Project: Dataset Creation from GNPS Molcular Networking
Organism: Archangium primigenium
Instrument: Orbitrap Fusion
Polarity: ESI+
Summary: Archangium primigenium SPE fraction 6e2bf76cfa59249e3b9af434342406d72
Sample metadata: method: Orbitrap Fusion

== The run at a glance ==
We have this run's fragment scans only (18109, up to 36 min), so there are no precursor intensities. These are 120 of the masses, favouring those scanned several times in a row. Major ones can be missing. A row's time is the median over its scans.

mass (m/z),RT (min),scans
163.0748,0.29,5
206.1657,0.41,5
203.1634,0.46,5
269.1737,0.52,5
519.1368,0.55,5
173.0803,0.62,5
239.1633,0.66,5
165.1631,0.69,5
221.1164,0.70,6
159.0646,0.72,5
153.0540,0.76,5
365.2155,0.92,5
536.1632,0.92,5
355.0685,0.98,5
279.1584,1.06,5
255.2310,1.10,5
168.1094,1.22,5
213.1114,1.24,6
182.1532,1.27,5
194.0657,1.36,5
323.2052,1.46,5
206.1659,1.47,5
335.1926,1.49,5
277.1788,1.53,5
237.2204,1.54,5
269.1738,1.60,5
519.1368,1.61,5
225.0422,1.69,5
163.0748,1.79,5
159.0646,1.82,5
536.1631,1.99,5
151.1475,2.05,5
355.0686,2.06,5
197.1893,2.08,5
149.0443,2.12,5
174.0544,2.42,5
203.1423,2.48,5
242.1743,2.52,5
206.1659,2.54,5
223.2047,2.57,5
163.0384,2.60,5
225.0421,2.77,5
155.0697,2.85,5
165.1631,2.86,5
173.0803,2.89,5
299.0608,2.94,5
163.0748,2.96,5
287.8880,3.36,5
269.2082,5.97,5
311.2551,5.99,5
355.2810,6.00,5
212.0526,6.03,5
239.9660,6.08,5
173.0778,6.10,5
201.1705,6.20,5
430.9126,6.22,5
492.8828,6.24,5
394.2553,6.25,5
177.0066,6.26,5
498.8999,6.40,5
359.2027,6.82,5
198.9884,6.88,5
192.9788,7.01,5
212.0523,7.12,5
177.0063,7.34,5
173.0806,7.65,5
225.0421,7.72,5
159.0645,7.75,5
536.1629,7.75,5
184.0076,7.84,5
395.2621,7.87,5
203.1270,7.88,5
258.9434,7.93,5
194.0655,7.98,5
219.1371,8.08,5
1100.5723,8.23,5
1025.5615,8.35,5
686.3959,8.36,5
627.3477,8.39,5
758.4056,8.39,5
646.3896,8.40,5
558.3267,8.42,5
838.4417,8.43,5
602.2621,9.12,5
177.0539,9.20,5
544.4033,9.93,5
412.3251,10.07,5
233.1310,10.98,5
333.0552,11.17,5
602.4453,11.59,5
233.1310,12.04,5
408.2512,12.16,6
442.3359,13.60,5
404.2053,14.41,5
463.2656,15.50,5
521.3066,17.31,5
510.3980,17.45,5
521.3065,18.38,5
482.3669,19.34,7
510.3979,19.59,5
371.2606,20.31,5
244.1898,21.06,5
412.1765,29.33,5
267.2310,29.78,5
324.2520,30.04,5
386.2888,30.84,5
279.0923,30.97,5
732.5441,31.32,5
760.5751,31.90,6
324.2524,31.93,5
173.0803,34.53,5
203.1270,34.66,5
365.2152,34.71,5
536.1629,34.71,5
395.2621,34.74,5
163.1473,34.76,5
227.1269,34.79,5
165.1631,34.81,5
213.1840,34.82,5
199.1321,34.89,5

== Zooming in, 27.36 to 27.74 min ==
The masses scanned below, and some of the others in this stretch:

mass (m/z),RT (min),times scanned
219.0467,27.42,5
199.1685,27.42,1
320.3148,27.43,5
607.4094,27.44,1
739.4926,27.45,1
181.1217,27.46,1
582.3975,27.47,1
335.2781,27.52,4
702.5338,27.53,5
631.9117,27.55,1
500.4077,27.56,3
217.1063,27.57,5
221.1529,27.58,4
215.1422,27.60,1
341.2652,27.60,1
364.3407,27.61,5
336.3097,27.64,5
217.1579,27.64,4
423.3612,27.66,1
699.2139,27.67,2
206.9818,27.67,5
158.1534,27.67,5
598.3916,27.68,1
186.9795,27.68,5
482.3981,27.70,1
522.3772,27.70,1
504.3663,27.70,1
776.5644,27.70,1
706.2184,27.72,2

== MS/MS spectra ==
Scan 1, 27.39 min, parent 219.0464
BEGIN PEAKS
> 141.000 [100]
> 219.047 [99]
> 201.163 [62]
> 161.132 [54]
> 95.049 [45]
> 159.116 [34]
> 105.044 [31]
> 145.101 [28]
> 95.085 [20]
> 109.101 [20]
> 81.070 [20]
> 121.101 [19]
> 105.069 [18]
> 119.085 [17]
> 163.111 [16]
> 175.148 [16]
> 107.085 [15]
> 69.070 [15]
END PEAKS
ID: [M+H]+ of C12H10O2S: Diphenylsulfone, O=S(=O)(c1ccccc1)c1ccccc1.

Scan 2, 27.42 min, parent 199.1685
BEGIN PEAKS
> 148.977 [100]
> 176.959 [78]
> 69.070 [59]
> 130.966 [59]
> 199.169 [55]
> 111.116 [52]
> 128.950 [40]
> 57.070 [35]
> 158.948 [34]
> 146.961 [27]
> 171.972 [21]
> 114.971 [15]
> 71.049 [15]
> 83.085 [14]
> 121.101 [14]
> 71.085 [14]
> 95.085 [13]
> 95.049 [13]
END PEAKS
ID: Ion C12H23O2+, likely [M+H]+ of C12H22O2; structure open. Much of the strong signal is not assigned to this ion.

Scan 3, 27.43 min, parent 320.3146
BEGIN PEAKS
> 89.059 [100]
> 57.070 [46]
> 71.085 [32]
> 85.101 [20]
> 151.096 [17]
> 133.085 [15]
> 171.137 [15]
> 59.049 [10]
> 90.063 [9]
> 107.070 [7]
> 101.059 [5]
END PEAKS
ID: Tentative composition C18H42NO3+.
Ranked candidates for C18H38O3 [M+NH4]+:
  2-(2-tetradecoxyethoxy)ethanol, CCCCCCCCCCCCCCOCCOCCO, p=23%
  none of these, p=77%
Assigned peaks:
  57.070 = C4H9+
  59.049 = C3H7O+
  71.085 = C5H11+
  85.101 = C6H13+
  101.059 = C5H9O2+
  107.070 = C4H11O3+
  171.137 = C10H19O2+

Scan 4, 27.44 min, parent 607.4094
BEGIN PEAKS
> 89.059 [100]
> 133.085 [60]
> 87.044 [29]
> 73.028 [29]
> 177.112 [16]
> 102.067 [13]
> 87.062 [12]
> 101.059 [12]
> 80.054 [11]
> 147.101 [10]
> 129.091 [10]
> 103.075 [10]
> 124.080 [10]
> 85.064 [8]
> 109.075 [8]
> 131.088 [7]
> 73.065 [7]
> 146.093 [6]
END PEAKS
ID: Fragments with one fitting formula: 147.101 C7H15O3+, 129.091 C7H13O2+, 103.075 C5H11O2+, 101.059 C5H9O2+, 89.059 C4H9O2+, 87.044 C4H7O2+, 85.064 C5H9O+, 73.065 C4H9O+, 73.028 C3H5O2+. Often a marker: 89.059 (polyethylene glycol unit); isomers are possible.

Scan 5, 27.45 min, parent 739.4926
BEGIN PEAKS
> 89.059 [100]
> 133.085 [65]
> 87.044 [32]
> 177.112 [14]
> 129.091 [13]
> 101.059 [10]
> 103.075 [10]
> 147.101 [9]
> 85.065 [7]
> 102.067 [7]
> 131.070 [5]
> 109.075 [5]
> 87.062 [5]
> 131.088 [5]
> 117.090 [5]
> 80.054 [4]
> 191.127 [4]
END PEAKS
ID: Fragments with one fitting formula: 147.101 C7H15O3+, 131.070 C6H11O3+, 129.091 C7H13O2+, 103.075 C5H11O2+, 101.059 C5H9O2+, 89.059 C4H9O2+, 87.044 C4H7O2+, 85.065 C5H9O+. Often a marker: 89.059 (polyethylene glycol unit); isomers are possible. Tentative formulas, best first: C36H71N2O13+ 0.11.

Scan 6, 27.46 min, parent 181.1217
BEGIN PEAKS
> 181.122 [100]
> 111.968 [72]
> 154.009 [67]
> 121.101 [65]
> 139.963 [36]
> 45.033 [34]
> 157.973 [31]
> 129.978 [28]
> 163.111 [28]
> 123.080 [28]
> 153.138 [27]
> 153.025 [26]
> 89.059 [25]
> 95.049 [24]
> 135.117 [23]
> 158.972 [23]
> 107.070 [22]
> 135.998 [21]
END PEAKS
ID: Ion C11H17O2+, likely [M+H]+ of C11H16O2; structure open.

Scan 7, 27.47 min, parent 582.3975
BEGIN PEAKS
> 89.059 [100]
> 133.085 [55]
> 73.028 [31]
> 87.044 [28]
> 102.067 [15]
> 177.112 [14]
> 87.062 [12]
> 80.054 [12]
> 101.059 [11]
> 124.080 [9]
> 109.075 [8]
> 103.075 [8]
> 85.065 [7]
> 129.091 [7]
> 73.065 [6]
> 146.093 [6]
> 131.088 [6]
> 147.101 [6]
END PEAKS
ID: Tentative formulas, best first: C32H56NO8+ 0.56. If C32H56NO8+: assigned product ions: 147.101 C7H15O3+, 129.091 C7H13O2+, 103.075 C5H11O2+, 101.059 C5H9O2+, 87.044 C4H7O2+, 85.065 C5H9O+, 73.065 C4H9O+, 73.028 C3H5O2+.

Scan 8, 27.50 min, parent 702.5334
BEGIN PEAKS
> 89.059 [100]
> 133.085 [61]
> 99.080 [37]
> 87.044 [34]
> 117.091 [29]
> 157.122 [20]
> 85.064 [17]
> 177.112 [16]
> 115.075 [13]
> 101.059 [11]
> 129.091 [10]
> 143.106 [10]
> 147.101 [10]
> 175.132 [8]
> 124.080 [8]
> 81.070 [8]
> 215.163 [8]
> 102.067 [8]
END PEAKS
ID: Ion C35H76NO12+, likely [M+NH4]+ of C35H72O12; structure open.
Assigned peaks:
  81.070 = C6H9+
  85.064 = C5H9O+
  87.044 = C4H7O2+
  89.059 = C4H9O2+
  99.080 = C6H11O+
  101.059 = C5H9O2+
  115.075 = C6H11O2+
  117.091 = C6H13O2+
  129.091 = C7H13O2+
  143.106 = C8H15O2+
  147.101 = C7H15O3+
  157.122 = C9H17O2+
  175.132 = C9H19O3+
  177.112 = C8H17O4+
  215.163 = C12H23O3+

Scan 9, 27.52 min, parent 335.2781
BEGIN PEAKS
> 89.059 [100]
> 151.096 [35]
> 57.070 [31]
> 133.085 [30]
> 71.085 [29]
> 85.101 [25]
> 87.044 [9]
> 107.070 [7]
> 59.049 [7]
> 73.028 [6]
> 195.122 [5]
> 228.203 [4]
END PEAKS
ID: Tentatively 2-[2-[2-(2-decoxyethoxy)ethoxy]ethoxy]ethanol, CCCCCCCCCCOCCOCCOCCOCCO or a related isomer (C18H38O5, [M+H]+). Class: Organooxygen compounds.
Assigned peaks:
  57.070 = C4H9+
  59.049 = C3H7O+
  71.085 = C5H11+
  73.028 = C3H5O2+
  85.101 = C6H13+
  87.044 = C4H7O2+
  107.070 = C4H11O3+
  151.096 = C6H15O4+
  195.122 = C8H19O5+

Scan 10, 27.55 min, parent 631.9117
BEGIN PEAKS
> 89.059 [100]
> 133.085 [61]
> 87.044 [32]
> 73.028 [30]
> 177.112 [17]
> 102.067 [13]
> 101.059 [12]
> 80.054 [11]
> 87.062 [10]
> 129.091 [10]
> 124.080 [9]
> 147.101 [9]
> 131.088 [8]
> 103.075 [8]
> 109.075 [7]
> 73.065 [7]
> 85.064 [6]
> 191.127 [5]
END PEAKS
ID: Fragments with one fitting formula: 147.101 C7H15O3+, 129.091 C7H13O2+, 103.075 C5H11O2+, 101.059 C5H9O2+, 89.059 C4H9O2+, 87.044 C4H7O2+, 85.064 C5H9O+, 73.065 C4H9O+, 73.028 C3H5O2+. Often a marker: 89.059 (polyethylene glycol unit); isomers are possible.

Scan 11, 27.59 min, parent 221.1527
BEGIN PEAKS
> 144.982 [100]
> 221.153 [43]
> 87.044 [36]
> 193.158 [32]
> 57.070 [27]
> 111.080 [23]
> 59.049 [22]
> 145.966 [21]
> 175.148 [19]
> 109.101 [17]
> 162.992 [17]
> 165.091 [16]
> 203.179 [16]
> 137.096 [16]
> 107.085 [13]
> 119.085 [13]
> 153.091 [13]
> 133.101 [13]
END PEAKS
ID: Ion C14H21O2+, likely [M+H]+ of C14H20O2; structure open.
Assigned peaks:
  57.070 = C4H9+
  59.049 = C3H7O+
  87.044 = C4H7O2+
  107.085 = C8H11+
  109.101 = C8H13+
  111.080 = C7H11O+
  119.085 = C9H11+
  137.096 = C9H13O+
  153.091 = C9H13O2+
  165.091 = C10H13O2+
  175.148 = C13H19+
  193.158 = C13H21O+
  221.153 = C14H21O2+ precursor

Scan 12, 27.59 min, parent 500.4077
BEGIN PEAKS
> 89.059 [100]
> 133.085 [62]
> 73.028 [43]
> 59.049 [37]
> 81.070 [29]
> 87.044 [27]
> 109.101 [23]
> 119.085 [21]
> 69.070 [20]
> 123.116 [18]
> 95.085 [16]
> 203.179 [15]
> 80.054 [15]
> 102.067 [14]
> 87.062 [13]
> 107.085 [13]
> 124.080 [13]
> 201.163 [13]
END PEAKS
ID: Ion C32H54NO3+, likely [M+NH4]+ of C32H50O3; structure open.
Assigned peaks:
  59.049 = C3H7O+
  69.070 = C5H9+
  73.028 = C3H5O2+
  81.070 = C6H9+
  87.044 = C4H7O2+
  95.085 = C7H11+
  107.085 = C8H11+
  109.101 = C8H13+
  119.085 = C9H11+
  123.116 = C9H15+
  201.163 = C15H21+
  203.179 = C15H23+

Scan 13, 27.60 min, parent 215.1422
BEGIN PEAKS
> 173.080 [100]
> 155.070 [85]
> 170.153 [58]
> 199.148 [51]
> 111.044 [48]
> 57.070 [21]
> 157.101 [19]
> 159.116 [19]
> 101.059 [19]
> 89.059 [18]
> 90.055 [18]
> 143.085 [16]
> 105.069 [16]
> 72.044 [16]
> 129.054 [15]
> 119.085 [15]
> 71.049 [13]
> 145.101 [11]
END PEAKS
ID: Composition C15H19O+; not identified further. Another ion of the same compound would help confirm this. Much of the strong signal is not assigned to this ion.

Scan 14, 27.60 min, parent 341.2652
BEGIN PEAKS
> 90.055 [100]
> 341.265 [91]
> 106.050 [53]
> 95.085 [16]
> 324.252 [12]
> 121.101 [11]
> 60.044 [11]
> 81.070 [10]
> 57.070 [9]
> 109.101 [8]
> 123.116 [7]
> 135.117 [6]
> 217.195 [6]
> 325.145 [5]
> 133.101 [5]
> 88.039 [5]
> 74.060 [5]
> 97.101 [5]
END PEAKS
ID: Composition C18H38NaO4+; not identified further. Another ion of the same compound would help confirm this. Much of the strong signal is not assigned to this ion.

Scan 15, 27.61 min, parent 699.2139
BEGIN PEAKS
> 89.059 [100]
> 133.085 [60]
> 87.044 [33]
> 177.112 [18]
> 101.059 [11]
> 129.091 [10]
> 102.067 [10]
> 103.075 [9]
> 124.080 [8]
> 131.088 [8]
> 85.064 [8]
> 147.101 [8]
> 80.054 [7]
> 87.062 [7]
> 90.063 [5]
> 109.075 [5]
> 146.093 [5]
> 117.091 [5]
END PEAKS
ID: Fragments with one fitting formula: 147.101 C7H15O3+, 129.091 C7H13O2+, 103.075 C5H11O2+, 101.059 C5H9O2+, 89.059 C4H9O2+, 87.044 C4H7O2+, 85.064 C5H9O+. Often a marker: 89.059 (polyethylene glycol unit); isomers are possible. Tentative formulas, best first: C35H36N2NaO12+ 0.20.

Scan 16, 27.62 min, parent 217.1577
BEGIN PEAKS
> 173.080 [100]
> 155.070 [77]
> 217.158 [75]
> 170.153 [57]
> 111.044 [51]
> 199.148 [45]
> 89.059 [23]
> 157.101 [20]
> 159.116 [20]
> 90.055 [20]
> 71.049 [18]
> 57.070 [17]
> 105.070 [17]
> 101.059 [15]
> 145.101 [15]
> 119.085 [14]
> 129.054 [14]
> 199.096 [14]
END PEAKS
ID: Tentative composition C15H21O+. Much of the strong signal is not assigned to this ion.

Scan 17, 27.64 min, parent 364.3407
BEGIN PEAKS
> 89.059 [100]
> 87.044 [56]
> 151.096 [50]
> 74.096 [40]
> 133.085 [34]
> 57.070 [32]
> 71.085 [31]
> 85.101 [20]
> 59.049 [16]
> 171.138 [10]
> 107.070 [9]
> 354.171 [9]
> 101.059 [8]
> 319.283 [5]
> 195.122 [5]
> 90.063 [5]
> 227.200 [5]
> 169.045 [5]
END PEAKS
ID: Tentative composition C20H46NO4+.
Assigned peaks:
  57.070 = C4H9+
  59.049 = C3H7O+
  71.085 = C5H11+
  85.101 = C6H13+
  87.044 = C4H7O2+
  101.059 = C5H9O2+
  107.070 = C4H11O3+
  151.096 = C6H15O4+
  171.138 = C10H19O2+
  319.283 = C18H39O4+

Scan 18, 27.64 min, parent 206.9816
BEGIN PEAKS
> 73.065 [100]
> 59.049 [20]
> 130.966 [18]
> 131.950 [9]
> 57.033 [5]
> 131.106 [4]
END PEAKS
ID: No confident match or formula.

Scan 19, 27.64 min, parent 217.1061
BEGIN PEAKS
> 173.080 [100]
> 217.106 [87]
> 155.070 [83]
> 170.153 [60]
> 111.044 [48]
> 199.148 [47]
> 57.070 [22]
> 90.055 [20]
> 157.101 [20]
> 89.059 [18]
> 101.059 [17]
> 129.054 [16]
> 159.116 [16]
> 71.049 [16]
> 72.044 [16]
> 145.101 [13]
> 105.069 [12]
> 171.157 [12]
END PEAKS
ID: Tentative composition C10H17O5+.
Assigned peaks:
  57.070 = C4H9+
  71.049 = C4H7O+
  89.059 = C4H9O2+
  101.059 = C5H9O2+
  105.069 = C8H9+
  111.044 = C6H7O2+
  129.054 = C6H9O3+
  155.070 = C8H11O3+
  173.080 = C8H13O4+
  217.106 = C10H17O5+ precursor

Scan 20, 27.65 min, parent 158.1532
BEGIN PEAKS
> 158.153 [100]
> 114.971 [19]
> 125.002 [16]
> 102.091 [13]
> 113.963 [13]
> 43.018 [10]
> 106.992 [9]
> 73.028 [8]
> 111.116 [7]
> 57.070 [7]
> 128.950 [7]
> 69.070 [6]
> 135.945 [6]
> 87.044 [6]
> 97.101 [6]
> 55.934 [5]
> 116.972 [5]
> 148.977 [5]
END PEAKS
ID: Ion C9H20NO+, likely [M+H]+ of C9H19NO; structure open.

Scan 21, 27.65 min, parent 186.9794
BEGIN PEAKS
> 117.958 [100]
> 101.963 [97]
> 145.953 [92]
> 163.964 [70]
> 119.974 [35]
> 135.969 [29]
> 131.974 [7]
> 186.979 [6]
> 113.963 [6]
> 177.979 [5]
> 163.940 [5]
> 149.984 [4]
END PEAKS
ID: Reads as inorganic or metal-containing ion.

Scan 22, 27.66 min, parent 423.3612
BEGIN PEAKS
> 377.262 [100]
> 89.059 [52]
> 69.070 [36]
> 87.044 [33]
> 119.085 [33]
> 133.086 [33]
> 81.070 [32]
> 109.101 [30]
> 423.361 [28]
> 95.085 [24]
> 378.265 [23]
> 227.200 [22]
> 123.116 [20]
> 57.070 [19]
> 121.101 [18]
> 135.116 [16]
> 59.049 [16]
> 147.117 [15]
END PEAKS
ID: Fragments with one fitting formula: 147.117 C11H15+, 135.116 C10H15+, 123.116 C9H15+, 121.101 C9H13+, 119.085 C9H11+, 109.101 C8H13+, 95.085 C7H11+, 89.059 C4H9O2+, 87.044 C4H7O2+, 81.070 C6H9+, 69.070 C5H9+, 59.049 C3H7O+, 57.070 C4H9+. Often a marker: 89.059 (polyethylene glycol unit); isomers are possible.

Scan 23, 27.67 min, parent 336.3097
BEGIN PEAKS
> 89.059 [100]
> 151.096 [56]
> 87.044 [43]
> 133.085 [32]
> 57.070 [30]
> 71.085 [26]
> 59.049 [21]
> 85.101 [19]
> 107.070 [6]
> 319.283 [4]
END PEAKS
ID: Tentatively Triethylene Glycol Monododecyl Ether, CCCCCCCCCCCCOCCOCCOCCO or a related isomer (C18H38O4, [M+NH4]+).
Assigned peaks:
  57.070 = C4H9+
  59.049 = C3H7O+
  71.085 = C5H11+
  85.101 = C6H13+
  87.044 = C4H7O2+
  107.070 = C4H11O3+
  151.096 = C6H15O4+
  319.283 = C18H39O4+

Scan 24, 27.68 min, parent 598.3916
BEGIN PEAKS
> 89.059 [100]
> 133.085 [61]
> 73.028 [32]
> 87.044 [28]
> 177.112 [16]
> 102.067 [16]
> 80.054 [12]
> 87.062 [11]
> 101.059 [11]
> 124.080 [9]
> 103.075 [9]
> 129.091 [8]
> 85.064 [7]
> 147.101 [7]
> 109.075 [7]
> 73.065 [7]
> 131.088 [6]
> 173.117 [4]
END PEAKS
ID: Fragments with one fitting formula: 147.101 C7H15O3+, 129.091 C7H13O2+, 103.075 C5H11O2+, 101.059 C5H9O2+, 89.059 C4H9O2+, 87.044 C4H7O2+, 85.064 C5H9O+, 73.065 C4H9O+, 73.028 C3H5O2+. Often a marker: 89.059 (polyethylene glycol unit); isomers are possible. Tentative formulas, best first: C32H56NO9+ 0.20.

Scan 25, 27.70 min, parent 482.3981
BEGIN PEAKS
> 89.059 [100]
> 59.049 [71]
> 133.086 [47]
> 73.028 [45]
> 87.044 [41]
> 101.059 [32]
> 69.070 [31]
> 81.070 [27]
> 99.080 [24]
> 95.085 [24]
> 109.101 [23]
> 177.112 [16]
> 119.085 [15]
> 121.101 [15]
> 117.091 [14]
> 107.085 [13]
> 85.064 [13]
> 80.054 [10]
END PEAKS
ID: Fragments with one fitting formula: 121.101 C9H13+, 119.085 C9H11+, 117.091 C6H13O2+, 109.101 C8H13+, 107.085 C8H11+, 101.059 C5H9O2+, 99.080 C6H11O+, 95.085 C7H11+, 89.059 C4H9O2+, 87.044 C4H7O2+, 85.064 C5H9O+, 81.070 C6H9+, 73.028 C3H5O2+, 69.070 C5H9+, 59.049 C3H7O+. Often a marker: 89.059 (polyethylene glycol unit); isomers are possible.

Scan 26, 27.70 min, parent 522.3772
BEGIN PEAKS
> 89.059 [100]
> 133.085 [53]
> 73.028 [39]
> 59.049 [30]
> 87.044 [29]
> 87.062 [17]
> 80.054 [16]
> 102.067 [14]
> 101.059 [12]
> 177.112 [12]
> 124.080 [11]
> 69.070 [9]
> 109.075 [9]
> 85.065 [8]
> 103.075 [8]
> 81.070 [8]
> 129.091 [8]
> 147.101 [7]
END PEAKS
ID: Tentative composition C30H52NO6+. Another ion of the same compound would help confirm this.
Assigned peaks:
  59.049 = C3H7O+
  69.070 = C5H9+
  73.028 = C3H5O2+
  81.070 = C6H9+
  85.065 = C5H9O+
  87.044 = C4H7O2+
  101.059 = C5H9O2+
  103.075 = C5H11O2+
  129.091 = C7H13O2+
  147.101 = C7H15O3+

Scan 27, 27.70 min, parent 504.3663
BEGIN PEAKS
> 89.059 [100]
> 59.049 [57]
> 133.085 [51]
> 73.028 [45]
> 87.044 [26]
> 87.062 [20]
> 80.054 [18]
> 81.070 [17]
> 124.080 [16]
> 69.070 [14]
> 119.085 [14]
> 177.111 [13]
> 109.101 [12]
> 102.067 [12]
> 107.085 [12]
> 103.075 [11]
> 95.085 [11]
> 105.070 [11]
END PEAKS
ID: Tentative composition C30H50NO5+.
Assigned peaks:
  59.049 = C3H7O+
  69.070 = C5H9+
  73.028 = C3H5O2+
  81.070 = C6H9+
  87.044 = C4H7O2+
  95.085 = C7H11+
  103.075 = C5H11O2+
  105.070 = C8H9+
  107.085 = C8H11+
  109.101 = C8H13+
  119.085 = C9H11+

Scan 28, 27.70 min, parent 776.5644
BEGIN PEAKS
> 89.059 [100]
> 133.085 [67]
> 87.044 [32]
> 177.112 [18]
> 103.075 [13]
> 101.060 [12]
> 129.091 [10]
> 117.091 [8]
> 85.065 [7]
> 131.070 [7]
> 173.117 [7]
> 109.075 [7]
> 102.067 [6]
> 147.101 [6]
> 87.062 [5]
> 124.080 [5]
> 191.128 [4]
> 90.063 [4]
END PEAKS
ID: Fragments with one fitting formula: 173.117 C9H17O3+, 147.101 C7H15O3+, 131.070 C6H11O3+, 129.091 C7H13O2+, 117.091 C6H13O2+, 103.075 C5H11O2+, 101.060 C5H9O2+, 89.059 C4H9O2+, 87.044 C4H7O2+, 85.065 C5H9O+. Often a marker: 89.059 (polyethylene glycol unit); isomers are possible.

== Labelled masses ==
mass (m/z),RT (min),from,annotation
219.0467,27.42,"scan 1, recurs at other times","likely Diphenylsulfone, C12H10O2S [M+H]+, usually a lab contaminant (perhaps background, or a peak's tail)"
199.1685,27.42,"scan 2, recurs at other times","probably C12H22O2 [M+H]+ (the spectrum may be mixed) (perhaps background, or a peak's tail)"
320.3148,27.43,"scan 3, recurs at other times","tentatively C18H42NO3+ (perhaps background, or a peak's tail)"
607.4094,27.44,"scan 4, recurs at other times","no label (perhaps background, or a peak's tail)"
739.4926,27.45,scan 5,no label
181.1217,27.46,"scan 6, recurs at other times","probably C11H16O2 [M+H]+ (perhaps background, or a peak's tail)"
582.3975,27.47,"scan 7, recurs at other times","no label (perhaps background, or a peak's tail)"
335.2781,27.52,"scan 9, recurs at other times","tentatively 2-[2-[2-(2-decoxyethoxy)ethoxy]ethoxy]ethanol or an isomer, C18H38O5 [M+H]+, usually a lab contaminant (perhaps background, or a peak's tail)"
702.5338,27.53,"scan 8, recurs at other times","probably C35H72O12 [M+NH4]+ (perhaps background, or a peak's tail)"
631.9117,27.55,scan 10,no label
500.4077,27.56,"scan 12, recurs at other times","probably C32H50O3 [M+NH4]+ (perhaps background, or a peak's tail)"
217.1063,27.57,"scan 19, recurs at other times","tentatively C10H17O5+ (perhaps background, or a peak's tail)"
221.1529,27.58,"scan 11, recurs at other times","probably C14H20O2 [M+H]+ (perhaps background, or a peak's tail)"
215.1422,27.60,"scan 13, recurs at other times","probably C15H19O+ (the spectrum may be mixed) (perhaps background, or a peak's tail)"
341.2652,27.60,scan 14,probably C18H38NaO4+ (the spectrum may be mixed)
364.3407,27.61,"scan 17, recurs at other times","tentatively C20H46NO4+ (perhaps background, or a peak's tail)"
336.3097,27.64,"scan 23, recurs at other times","tentatively Triethylene Glycol Monododecyl Ether or an isomer, C18H38O4 [M+NH4]+, usually a lab contaminant (perhaps background, or a peak's tail)"
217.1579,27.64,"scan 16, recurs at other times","tentatively C15H21O+ (the spectrum may be mixed) (perhaps background, or a peak's tail)"
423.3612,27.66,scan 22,no label
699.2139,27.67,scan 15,no label
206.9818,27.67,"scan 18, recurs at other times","no label (perhaps background, or a peak's tail)"
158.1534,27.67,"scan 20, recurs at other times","probably C9H19NO [M+H]+ (perhaps background, or a peak's tail)"
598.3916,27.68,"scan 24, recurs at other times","no label (perhaps background, or a peak's tail)"
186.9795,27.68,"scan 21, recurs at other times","probably an inorganic or metal-containing ion (perhaps background, or a peak's tail)"
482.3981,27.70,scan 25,no label
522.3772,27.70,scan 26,tentatively C30H52NO6+
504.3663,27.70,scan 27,tentatively C30H50NO5+
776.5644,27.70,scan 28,no label
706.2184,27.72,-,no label